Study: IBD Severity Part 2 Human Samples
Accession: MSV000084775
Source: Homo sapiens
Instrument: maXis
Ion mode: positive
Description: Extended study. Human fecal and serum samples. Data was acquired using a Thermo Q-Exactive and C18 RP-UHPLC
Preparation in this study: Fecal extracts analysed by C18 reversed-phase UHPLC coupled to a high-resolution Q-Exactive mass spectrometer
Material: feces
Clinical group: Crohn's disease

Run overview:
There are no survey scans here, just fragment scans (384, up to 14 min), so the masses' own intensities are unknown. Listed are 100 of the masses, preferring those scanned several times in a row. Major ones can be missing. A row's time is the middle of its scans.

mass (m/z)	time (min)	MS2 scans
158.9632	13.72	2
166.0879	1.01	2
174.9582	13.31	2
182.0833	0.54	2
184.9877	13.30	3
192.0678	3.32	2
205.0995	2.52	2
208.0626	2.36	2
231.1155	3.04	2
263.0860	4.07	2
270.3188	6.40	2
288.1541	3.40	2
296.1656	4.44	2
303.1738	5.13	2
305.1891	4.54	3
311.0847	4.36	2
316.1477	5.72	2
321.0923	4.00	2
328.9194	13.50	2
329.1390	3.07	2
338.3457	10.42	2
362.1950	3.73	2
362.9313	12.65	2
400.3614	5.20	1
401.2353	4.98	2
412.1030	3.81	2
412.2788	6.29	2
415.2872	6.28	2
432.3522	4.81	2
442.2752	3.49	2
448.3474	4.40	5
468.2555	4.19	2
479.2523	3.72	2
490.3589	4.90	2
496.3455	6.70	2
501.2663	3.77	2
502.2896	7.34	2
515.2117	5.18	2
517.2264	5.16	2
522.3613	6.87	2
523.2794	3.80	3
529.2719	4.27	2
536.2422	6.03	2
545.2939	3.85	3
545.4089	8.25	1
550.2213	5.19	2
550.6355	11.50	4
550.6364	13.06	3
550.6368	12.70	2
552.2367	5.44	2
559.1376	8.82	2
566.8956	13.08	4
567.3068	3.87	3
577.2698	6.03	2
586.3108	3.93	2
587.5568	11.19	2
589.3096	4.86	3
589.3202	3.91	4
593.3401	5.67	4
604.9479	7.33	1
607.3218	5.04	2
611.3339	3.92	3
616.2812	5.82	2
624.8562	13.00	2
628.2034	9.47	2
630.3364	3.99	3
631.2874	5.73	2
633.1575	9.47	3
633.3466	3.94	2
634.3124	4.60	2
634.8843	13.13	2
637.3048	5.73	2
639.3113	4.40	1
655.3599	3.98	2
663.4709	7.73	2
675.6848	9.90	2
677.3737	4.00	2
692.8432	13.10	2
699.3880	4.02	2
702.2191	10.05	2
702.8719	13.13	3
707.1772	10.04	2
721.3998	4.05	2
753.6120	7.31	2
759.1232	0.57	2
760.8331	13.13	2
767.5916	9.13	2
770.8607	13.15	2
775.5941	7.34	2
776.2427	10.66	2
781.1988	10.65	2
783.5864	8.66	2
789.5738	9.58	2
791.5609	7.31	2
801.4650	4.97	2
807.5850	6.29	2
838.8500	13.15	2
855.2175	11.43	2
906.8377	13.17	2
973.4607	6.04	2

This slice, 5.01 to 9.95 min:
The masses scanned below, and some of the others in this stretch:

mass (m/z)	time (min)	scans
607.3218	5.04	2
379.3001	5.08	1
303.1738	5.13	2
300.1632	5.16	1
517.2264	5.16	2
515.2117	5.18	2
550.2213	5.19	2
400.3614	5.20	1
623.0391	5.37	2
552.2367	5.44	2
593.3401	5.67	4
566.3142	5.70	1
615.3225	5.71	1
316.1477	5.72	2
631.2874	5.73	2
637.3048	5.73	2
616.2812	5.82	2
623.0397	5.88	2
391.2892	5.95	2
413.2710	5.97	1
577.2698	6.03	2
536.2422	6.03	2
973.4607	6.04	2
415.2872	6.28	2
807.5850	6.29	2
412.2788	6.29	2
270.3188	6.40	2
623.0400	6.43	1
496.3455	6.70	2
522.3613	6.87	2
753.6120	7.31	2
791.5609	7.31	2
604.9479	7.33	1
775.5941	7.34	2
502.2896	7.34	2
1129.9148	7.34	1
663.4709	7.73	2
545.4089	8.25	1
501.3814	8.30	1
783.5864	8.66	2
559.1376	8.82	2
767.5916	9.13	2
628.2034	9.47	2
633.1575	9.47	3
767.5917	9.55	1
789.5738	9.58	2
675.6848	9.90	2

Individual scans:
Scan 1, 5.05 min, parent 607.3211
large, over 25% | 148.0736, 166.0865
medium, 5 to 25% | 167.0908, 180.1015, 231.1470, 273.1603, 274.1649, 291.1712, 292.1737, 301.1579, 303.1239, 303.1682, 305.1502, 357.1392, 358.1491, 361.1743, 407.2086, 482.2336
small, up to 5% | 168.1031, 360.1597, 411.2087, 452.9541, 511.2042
C33H43N4O7+; most likely C33H42N4O7 as [M+H]+. No structure assigned.
Peak formulas, by exact mass:
m/z 166.0865 C9H12NO2+
m/z 180.1015 C10H14NO2+
m/z 231.1470 C14H19N2O+
m/z 274.1649 C13H24NO5+
m/z 301.1579 C22H21O+
m/z 360.1597 C23H22NO3+
m/z 482.2336 C31H32NO4+

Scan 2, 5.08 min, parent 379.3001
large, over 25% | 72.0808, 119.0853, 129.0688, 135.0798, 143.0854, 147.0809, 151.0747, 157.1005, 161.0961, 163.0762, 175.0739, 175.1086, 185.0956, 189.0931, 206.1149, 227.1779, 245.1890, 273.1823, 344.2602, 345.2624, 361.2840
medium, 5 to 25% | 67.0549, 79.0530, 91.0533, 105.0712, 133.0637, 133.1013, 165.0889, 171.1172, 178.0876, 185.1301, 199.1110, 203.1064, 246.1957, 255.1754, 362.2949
Tentative composition C22H39N2O3+.
Peak formulas, by exact mass:
m/z 67.0549 C5H7+
m/z 72.0808 C4H10N+
m/z 79.0530 C6H7+
m/z 91.0533 C7H7+
m/z 119.0853 C9H11+
m/z 129.0688 C10H9+
m/z 133.0637 C9H9O+
m/z 133.1013 C10H13+
m/z 135.0798 C9H11O+
m/z 143.0854 C11H11+
m/z 147.0809 C10H11O+
m/z 151.0747 C9H11O2+
m/z 157.1005 C12H13+
m/z 161.0961 C11H13O+
m/z 163.0762 C10H11O2+
m/z 165.0889 C10H13O2+
m/z 171.1172 C13H15+
m/z 175.0739 C11H11O2+
m/z 175.1086 C7H15N2O3+
m/z 185.0956 C13H13O+
m/z 185.1301 C14H17+
m/z 199.1110 C14H15O+
m/z 203.1064 C13H15O2+
m/z 206.1149 C12H16NO2+
m/z 245.1890 C17H25O+
m/z 344.2602 C22H34NO2+ (loss of H2O + NH3)
m/z 361.2840 C22H37N2O2+ (loss of H2O)

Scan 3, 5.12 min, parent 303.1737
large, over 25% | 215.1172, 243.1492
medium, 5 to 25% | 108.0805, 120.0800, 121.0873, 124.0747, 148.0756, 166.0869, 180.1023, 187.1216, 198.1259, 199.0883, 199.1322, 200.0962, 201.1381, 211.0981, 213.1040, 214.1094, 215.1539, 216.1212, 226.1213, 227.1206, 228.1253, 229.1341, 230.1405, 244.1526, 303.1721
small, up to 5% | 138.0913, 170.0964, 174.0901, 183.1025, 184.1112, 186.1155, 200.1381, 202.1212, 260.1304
[M+H]+ of C17H22N2O3; a weak lead is CCC1=C(C)C(=O)NC1=Cc1[nH]c(C)c(CCC(=O)O)c1C or something close to it. A better scan would help confirm this.
Chance of each structure for C17H22N2O3 [M+H]+:
CCC1=C(C)C(=O)NC1=Cc1[nH]c(C)c(CCC(=O)O)c1C (0.18)
CCC1=C(CC)C(=Cc2[nH]cc(CCC(=O)O)c2C)NC1=O (0.04)
CCC1=C(C)C(=O)NC1=Cc1cc(C)c(CCCC(=O)O)[nH]1 (0.03)
something else (0.75)
Peak formulas, by exact mass:
m/z 108.0805 C7H10N+
m/z 120.0800 C8H10N+
m/z 124.0747 C7H10NO+
m/z 148.0756 C9H10NO+
m/z 166.0869 C9H12NO2+
m/z 170.0964 C12H12N+
m/z 174.0901 C11H12NO+
m/z 180.1023 C10H14NO2+
m/z 184.1112 C13H14N+
m/z 187.1216 C12H15N2+
m/z 198.1259 C14H16N+
m/z 199.1322 C11H19O3+
m/z 201.1381 C13H17N2+
m/z 202.1212 C13H16NO+
m/z 215.1172 C13H15N2O+ (loss of C4H8O2)
m/z 215.1539 C14H19N2+ (loss of C3H4O3)
m/z 226.1213 C15H16NO+ (loss of C2H7NO2)
m/z 229.1341 C14H17N2O+ (loss of C3H6O2)
m/z 243.1492 C15H19N2O+ (loss of C2H4O2)
m/z 303.1721 precursor

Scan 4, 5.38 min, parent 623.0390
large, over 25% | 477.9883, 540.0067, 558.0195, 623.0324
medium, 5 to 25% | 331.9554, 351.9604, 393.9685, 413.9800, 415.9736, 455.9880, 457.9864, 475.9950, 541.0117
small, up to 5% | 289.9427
Reads as inorganic or metal-containing ion. A better scan would help confirm this.

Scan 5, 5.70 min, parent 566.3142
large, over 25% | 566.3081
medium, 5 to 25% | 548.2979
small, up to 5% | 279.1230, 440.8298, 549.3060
C31H45NNaO7+; most likely C31H45NO7 as [M+Na]+. No structure assigned. A better scan would help confirm this.
Chance of each structure for C31H45NO7 [M+Na]+:
CC(CCC(=O)Nc1ccc(O)c(C(=O)O)c1)C1CCC2C3C(O)CC4CC(O)CCC4(C)C3CC(O)C12C (in silico) (0.12)
something else (0.88)
Peak formulas, by exact mass:
m/z 279.1230 C15H19O5+
m/z 548.2979 C31H43NNaO6+ (loss of H2O)
m/z 566.3081 precursor

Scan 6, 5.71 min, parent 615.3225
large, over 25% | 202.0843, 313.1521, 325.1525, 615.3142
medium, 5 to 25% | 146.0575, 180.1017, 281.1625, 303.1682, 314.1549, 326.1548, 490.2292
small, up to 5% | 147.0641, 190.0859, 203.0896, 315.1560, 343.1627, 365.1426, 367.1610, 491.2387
Tentatively Urobilinogen, CCC1=C(C)C(Cc2[nH]c(Cc3[nH]c(CC4NC(=O)C(C)=C4CC)c(C)c3CCC(=O)O)c(CCC(=O)O)c2C)NC1=O (C33H44N4O6, [M+Na]+). Likely class: Tetrapyrroles and derivatives. A better scan would help confirm this.
Chance of each structure for C33H44N4O6 [M+Na]+:
Urobilinogen, CCC1=C(C)C(Cc2[nH]c(Cc3[nH]c(CC4NC(=O)C(C)=C4CC)c(C)c3CCC(=O)O)c(CCC(=O)O)c2C)NC1=O (0.66)
CCC1=C(C)C(Cc2[nH]c(Cc3[nH]c(CC4NC(=O)C(CC)=C4C)c(C)c3CCC(=O)O)c(CCC(=O)O)c2C)NC1=O (0.06)
something else (0.28)
Peak formulas, by exact mass:
m/z 180.1017 C10H14NO2+
m/z 615.3142 precursor

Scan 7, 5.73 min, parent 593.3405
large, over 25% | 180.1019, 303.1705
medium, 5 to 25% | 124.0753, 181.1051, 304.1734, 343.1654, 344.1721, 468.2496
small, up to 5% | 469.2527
Elutes with scan 6, and the two masses fit one molecule, C33H44N4O6, as [M+Na]+ there and [M+H]+ here. The ion is then C33H45N4O6+.
Chance of each structure for C33H44N4O6 [M+H]+:
Urobilinogen, CCC1=C(C)C(Cc2[nH]c(Cc3[nH]c(CC4NC(=O)C(C)=C4CC)c(C)c3CCC(=O)O)c(CCC(=O)O)c2C)NC1=O (0.45)
CCC1=C(C)C(Cc2[nH]c(Cc3[nH]c(CC4NC(=O)C(CC)=C4C)c(C)c3CCC(=O)O)c(CCC(=O)O)c2C)NC1=O (0.04)
something else (0.51)
Peak formulas, by exact mass:
m/z 124.0753 C7H10NO+
m/z 180.1019 C10H14NO2+
m/z 344.1721 C22H22N3O+

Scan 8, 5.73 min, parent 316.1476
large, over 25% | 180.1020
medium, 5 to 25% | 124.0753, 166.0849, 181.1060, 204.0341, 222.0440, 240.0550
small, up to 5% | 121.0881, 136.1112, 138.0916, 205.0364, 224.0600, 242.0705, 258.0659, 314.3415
Reads as calcium adduct ion (CaC13H26NO5+).

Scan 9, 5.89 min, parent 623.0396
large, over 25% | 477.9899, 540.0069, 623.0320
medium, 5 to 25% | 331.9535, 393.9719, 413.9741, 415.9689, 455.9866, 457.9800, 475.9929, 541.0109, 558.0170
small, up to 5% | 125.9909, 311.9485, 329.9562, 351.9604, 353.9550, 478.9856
Reads as inorganic or metal-containing ion. A better scan would help confirm this.

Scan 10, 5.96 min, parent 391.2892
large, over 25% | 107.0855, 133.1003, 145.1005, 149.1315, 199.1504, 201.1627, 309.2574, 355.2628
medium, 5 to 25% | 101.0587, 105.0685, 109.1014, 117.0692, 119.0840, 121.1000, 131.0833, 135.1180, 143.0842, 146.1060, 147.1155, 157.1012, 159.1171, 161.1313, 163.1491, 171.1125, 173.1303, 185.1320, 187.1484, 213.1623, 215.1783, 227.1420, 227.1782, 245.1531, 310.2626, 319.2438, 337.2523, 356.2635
[M+H]+ of C24H38O4; probably 12-Ketolithocholic acid, CC(CCC(=O)O)C1CCC2C3CCC4CC(O)CCC4(C)C3CC(=O)C12C or a near isomer. Likely class: Steroids and steroid derivatives. A better scan would help confirm this.
Chance of each structure for C24H38O4 [M+H]+:
12-Ketolithocholic acid, CC(CCC(=O)O)C1CCC2C3CCC4CC(O)CCC4(C)C3CC(=O)C12C (0.45)
CC(CC(O)C(=O)O)C1CCC2C3CCC4CCCCC4(C)C3CC(=O)C12C (0.04)
7beta-Hydroxy-12-oxo-5beta-cholan-24-oic Acid, CC(CCC(=O)O)C1CCC2C3C(O)CC4CCCCC4(C)C3CC(=O)C12C (0.04)
something else (0.47)
Peak formulas, by exact mass:
m/z 101.0587 C5H9O2+
m/z 105.0685 C8H9+
m/z 107.0855 C8H11+
m/z 109.1014 C8H13+
m/z 117.0692 C9H9+
m/z 119.0840 C9H11+
m/z 121.1000 C9H13+
m/z 131.0833 C10H11+
m/z 133.1003 C10H13+
m/z 135.1180 C10H15+
m/z 143.0842 C11H11+
m/z 145.1005 C11H13+
m/z 147.1155 C11H15+
m/z 149.1315 C11H17+
m/z 157.1012 C12H13+
m/z 159.1171 C12H15+
m/z 161.1313 C12H17+
m/z 163.1491 C12H19+
m/z 173.1303 C13H17+
m/z 185.1320 C14H17+
m/z 187.1484 C14H19+
m/z 201.1627 C15H21+
m/z 213.1623 C16H21+
m/z 215.1783 C16H23+
m/z 227.1782 C17H23+
m/z 245.1531 C16H21O2+
m/z 309.2574 C23H33+
m/z 319.2438 C24H31+
m/z 337.2523 C24H33O+ (loss of 3 H2O)
m/z 355.2628 C24H35O2+ (loss of 2 H2O)

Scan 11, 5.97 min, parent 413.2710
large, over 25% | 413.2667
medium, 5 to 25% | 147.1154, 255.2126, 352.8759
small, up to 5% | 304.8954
Elutes with scan 10, and the two masses fit one molecule, C24H38O4, as [M+H]+ there and [M+Na]+ here. So this ion is probably C24H38NaO4+.

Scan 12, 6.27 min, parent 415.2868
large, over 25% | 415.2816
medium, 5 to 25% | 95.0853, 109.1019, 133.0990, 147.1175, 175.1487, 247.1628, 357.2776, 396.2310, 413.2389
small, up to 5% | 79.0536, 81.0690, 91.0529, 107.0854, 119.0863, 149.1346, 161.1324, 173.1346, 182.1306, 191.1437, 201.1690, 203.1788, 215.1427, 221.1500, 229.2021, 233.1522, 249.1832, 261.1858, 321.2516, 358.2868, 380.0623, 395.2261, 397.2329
[M+Na]+ of C24H40O4; probably ChenoDeoxyCholic acid, CC(CCC(=O)O)C1CCC2C3C(O)CC4CC(O)CCC4(C)C3CCC12C or a near isomer. Likely class: Steroids and steroid derivatives. A better scan would help confirm this.
Peak formulas, by exact mass:
m/z 79.0536 C6H7+
m/z 81.0690 C6H9+
m/z 95.0853 C7H11+
m/z 107.0854 C8H11+
m/z 109.1019 C8H13+
m/z 119.0863 C9H11+
m/z 147.1175 C11H15+
m/z 161.1324 C12H17+
m/z 175.1487 C13H19+
m/z 191.1437 C13H19O+
m/z 203.1788 C15H23+
m/z 215.1427 C15H19O+
m/z 247.1628 C14H24NaO2+
m/z 261.1858 C17H25O2+
m/z 415.2816 precursor

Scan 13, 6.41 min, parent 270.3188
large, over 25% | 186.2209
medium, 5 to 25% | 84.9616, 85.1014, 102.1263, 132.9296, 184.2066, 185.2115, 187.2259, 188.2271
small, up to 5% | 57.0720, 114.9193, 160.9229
Tentative composition C18H40N+. A better scan would help confirm this.
Peak formulas, by exact mass:
m/z 85.1014 C6H13+
m/z 102.1263 C6H16N+
m/z 184.2066 C12H26N+ (loss of C6H14)
m/z 186.2209 C12H28N+ (loss of C6H12)

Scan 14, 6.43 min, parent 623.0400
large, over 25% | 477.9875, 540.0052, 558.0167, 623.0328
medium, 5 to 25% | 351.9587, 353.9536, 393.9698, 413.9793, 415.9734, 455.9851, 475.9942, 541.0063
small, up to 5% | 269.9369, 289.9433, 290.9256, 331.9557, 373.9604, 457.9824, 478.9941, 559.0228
Reads as inorganic or metal-containing ion. A better scan would help confirm this.

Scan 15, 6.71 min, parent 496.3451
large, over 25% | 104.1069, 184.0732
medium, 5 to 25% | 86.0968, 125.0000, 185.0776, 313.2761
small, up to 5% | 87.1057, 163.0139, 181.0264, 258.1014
Composition C24H51NO7P+; not identified further. Likely class: Glycerophospholipids.
Peak formulas, by exact mass:
m/z 86.0968 C5H12N+
m/z 104.1069 C5H14NO+
m/z 125.0000 C2H6O4P+
m/z 163.0139 C5H8O4P+

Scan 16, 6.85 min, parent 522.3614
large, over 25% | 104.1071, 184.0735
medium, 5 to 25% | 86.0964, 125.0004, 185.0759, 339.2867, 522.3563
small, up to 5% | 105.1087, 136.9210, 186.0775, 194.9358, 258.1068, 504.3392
Composition C26H53NO7P+; not identified further. Likely class: Glycerophospholipids.
Peak formulas, by exact mass:
m/z 86.0964 C5H12N+
m/z 104.1071 C5H14NO+
m/z 125.0004 C2H6O4P+
m/z 339.2867 C21H39O3+
m/z 504.3392 C26H51NO6P+ (loss of H2O)
m/z 522.3563 precursor

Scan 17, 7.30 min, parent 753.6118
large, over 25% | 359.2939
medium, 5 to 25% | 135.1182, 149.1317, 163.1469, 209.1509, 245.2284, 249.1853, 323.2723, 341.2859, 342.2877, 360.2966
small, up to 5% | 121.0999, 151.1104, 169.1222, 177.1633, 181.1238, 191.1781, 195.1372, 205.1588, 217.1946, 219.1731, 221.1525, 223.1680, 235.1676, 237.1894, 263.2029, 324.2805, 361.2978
Composition C48H81O6+; not identified further. Likely class: Steroids and steroid derivatives.
Peak formulas, by exact mass:
m/z 121.0999 C9H13+
m/z 149.1317 C11H17+
m/z 163.1469 C12H19+
m/z 177.1633 C13H21+
m/z 195.1372 C12H19O2+
m/z 205.1588 C14H21O+
m/z 209.1509 C13H21O2+
m/z 249.1853 C16H25O2+
m/z 323.2723 C24H35+
m/z 341.2859 C24H37O+
m/z 359.2939 C24H39O2+

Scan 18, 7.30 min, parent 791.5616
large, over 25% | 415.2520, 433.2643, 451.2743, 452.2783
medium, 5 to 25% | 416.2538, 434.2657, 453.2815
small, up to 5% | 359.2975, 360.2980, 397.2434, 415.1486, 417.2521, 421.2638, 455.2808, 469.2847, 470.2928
Composition C48H80KO6+; not identified further. Another ion of the same compound would help confirm this.
Peak formulas, by exact mass:
m/z 433.2643 C24H42KO4+
m/z 451.2743 C24H44KO5+

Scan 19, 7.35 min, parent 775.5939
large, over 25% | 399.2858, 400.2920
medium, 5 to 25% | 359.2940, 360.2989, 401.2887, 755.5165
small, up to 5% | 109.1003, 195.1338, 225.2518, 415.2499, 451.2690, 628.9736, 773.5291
Composition C48H80NaO6+; not identified further. Likely class: Steroids and steroid derivatives.
Peak formulas, by exact mass:
m/z 109.1003 C8H13+

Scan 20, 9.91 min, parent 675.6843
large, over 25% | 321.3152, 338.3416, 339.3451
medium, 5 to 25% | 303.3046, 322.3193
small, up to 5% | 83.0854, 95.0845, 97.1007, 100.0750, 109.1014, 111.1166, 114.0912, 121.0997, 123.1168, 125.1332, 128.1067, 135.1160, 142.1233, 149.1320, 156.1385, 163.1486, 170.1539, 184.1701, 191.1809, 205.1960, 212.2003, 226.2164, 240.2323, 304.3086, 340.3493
Composition C44H87N2O2+; not identified further. Likely class: Fatty Acyls.
Peak formulas, by exact mass:
m/z 111.1166 C8H15+
m/z 114.0912 C6H12NO+
m/z 149.1320 C11H17+
m/z 303.3046 C22H39+
m/z 321.3152 C22H41O+
m/z 338.3416 C22H44NO+

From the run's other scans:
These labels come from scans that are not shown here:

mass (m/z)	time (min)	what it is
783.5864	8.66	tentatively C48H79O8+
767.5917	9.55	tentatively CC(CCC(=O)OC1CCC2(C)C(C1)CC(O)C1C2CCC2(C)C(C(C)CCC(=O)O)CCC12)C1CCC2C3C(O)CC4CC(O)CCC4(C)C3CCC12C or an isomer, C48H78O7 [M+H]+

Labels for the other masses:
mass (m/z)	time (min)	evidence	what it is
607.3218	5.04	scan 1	probably C33H42N4O7 [M+H]+
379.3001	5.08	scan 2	tentatively C22H39N2O3+
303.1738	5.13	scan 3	tentatively CCC1=C(C)C(=O)NC1=Cc1[nH]c(C)c(CCC(=O)O)c1C or an isomer, C17H22N2O3 [M+H]+
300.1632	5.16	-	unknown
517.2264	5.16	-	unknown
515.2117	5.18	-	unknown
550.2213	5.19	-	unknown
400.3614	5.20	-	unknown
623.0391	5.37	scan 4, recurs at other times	probably an inorganic or metal-containing ion (perhaps background, or a peak's tail)
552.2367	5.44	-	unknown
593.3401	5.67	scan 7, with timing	probably [M+H]+ of the molecule that gives 615.3225 (tentatively Urobilinogen)
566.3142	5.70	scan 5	probably C31H45NO7 [M+Na]+
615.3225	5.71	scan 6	tentatively Urobilinogen, C33H44N4O6 [M+Na]+
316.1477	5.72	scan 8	probably a calcium adduct ion
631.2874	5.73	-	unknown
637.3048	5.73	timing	probably [M+2Na-H]+ of the molecule that gives 615.3225 (tentatively Urobilinogen)
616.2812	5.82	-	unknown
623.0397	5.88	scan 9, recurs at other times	probably an inorganic or metal-containing ion (perhaps background, or a peak's tail)
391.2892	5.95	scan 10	likely 12-Ketolithocholic acid or an isomer, C24H38O4 [M+H]+
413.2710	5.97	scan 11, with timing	probably [M+Na]+ of the molecule that gives 391.2892 (likely 12-Ketolithocholic acid or an isomer)
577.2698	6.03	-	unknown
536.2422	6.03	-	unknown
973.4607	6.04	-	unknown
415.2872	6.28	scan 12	likely ChenoDeoxyCholic acid or an isomer, C24H40O4 [M+Na]+
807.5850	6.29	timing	probably [2M+Na]+ of the molecule that gives 415.2872 (likely ChenoDeoxyCholic acid or an isomer)
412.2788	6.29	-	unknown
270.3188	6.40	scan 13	tentatively C18H40N+
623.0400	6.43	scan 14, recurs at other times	probably an inorganic or metal-containing ion (perhaps background, or a peak's tail)
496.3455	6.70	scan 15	C24H51NO7P+
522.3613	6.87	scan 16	C26H53NO7P+
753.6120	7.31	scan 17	C48H81O6+
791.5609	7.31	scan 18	probably C48H80KO6+
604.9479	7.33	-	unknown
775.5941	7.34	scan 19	C48H80NaO6+
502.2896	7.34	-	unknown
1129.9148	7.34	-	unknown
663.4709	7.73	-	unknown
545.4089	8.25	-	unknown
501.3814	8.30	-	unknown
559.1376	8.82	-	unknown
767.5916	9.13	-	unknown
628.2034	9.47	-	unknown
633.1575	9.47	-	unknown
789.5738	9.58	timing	probably [M+Na]+ of the molecule that gives 767.5917 (C48H78O7)
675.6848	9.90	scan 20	C44H87N2O2+

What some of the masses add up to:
- At 5.71 min, 3 masses probably come from one molecule, tentatively Urobilinogen (C33H44N4O6): 615.3225 [M+Na]+, 593.3401 [M+H]+ and 637.3048 [M+2Na-H]+.
- At 5.95 min, 2 masses probably come from one molecule, likely 12-Ketolithocholic acid or an isomer (C24H38O4): 391.2892 [M+H]+ and 413.2710 [M+Na]+.
- At 6.28 min, 2 masses probably come from one molecule, likely ChenoDeoxyCholic acid or an isomer (C24H40O4): 415.2872 [M+Na]+ and 807.5850 [2M+Na]+.
- At 9.55 min, 2 masses probably come from one molecule, tentatively CC(CCC(=O)OC1CCC2(C)C(C1)CC(O)C1C2CCC2(C)C(C(C)CCC(=O)O)CCC12)C1CCC2C3C(O)CC4CC(O)CCC4(C)C3CCC12C or an isomer (C48H78O7): 767.5917 [M+H]+ and 789.5738 [M+Na]+.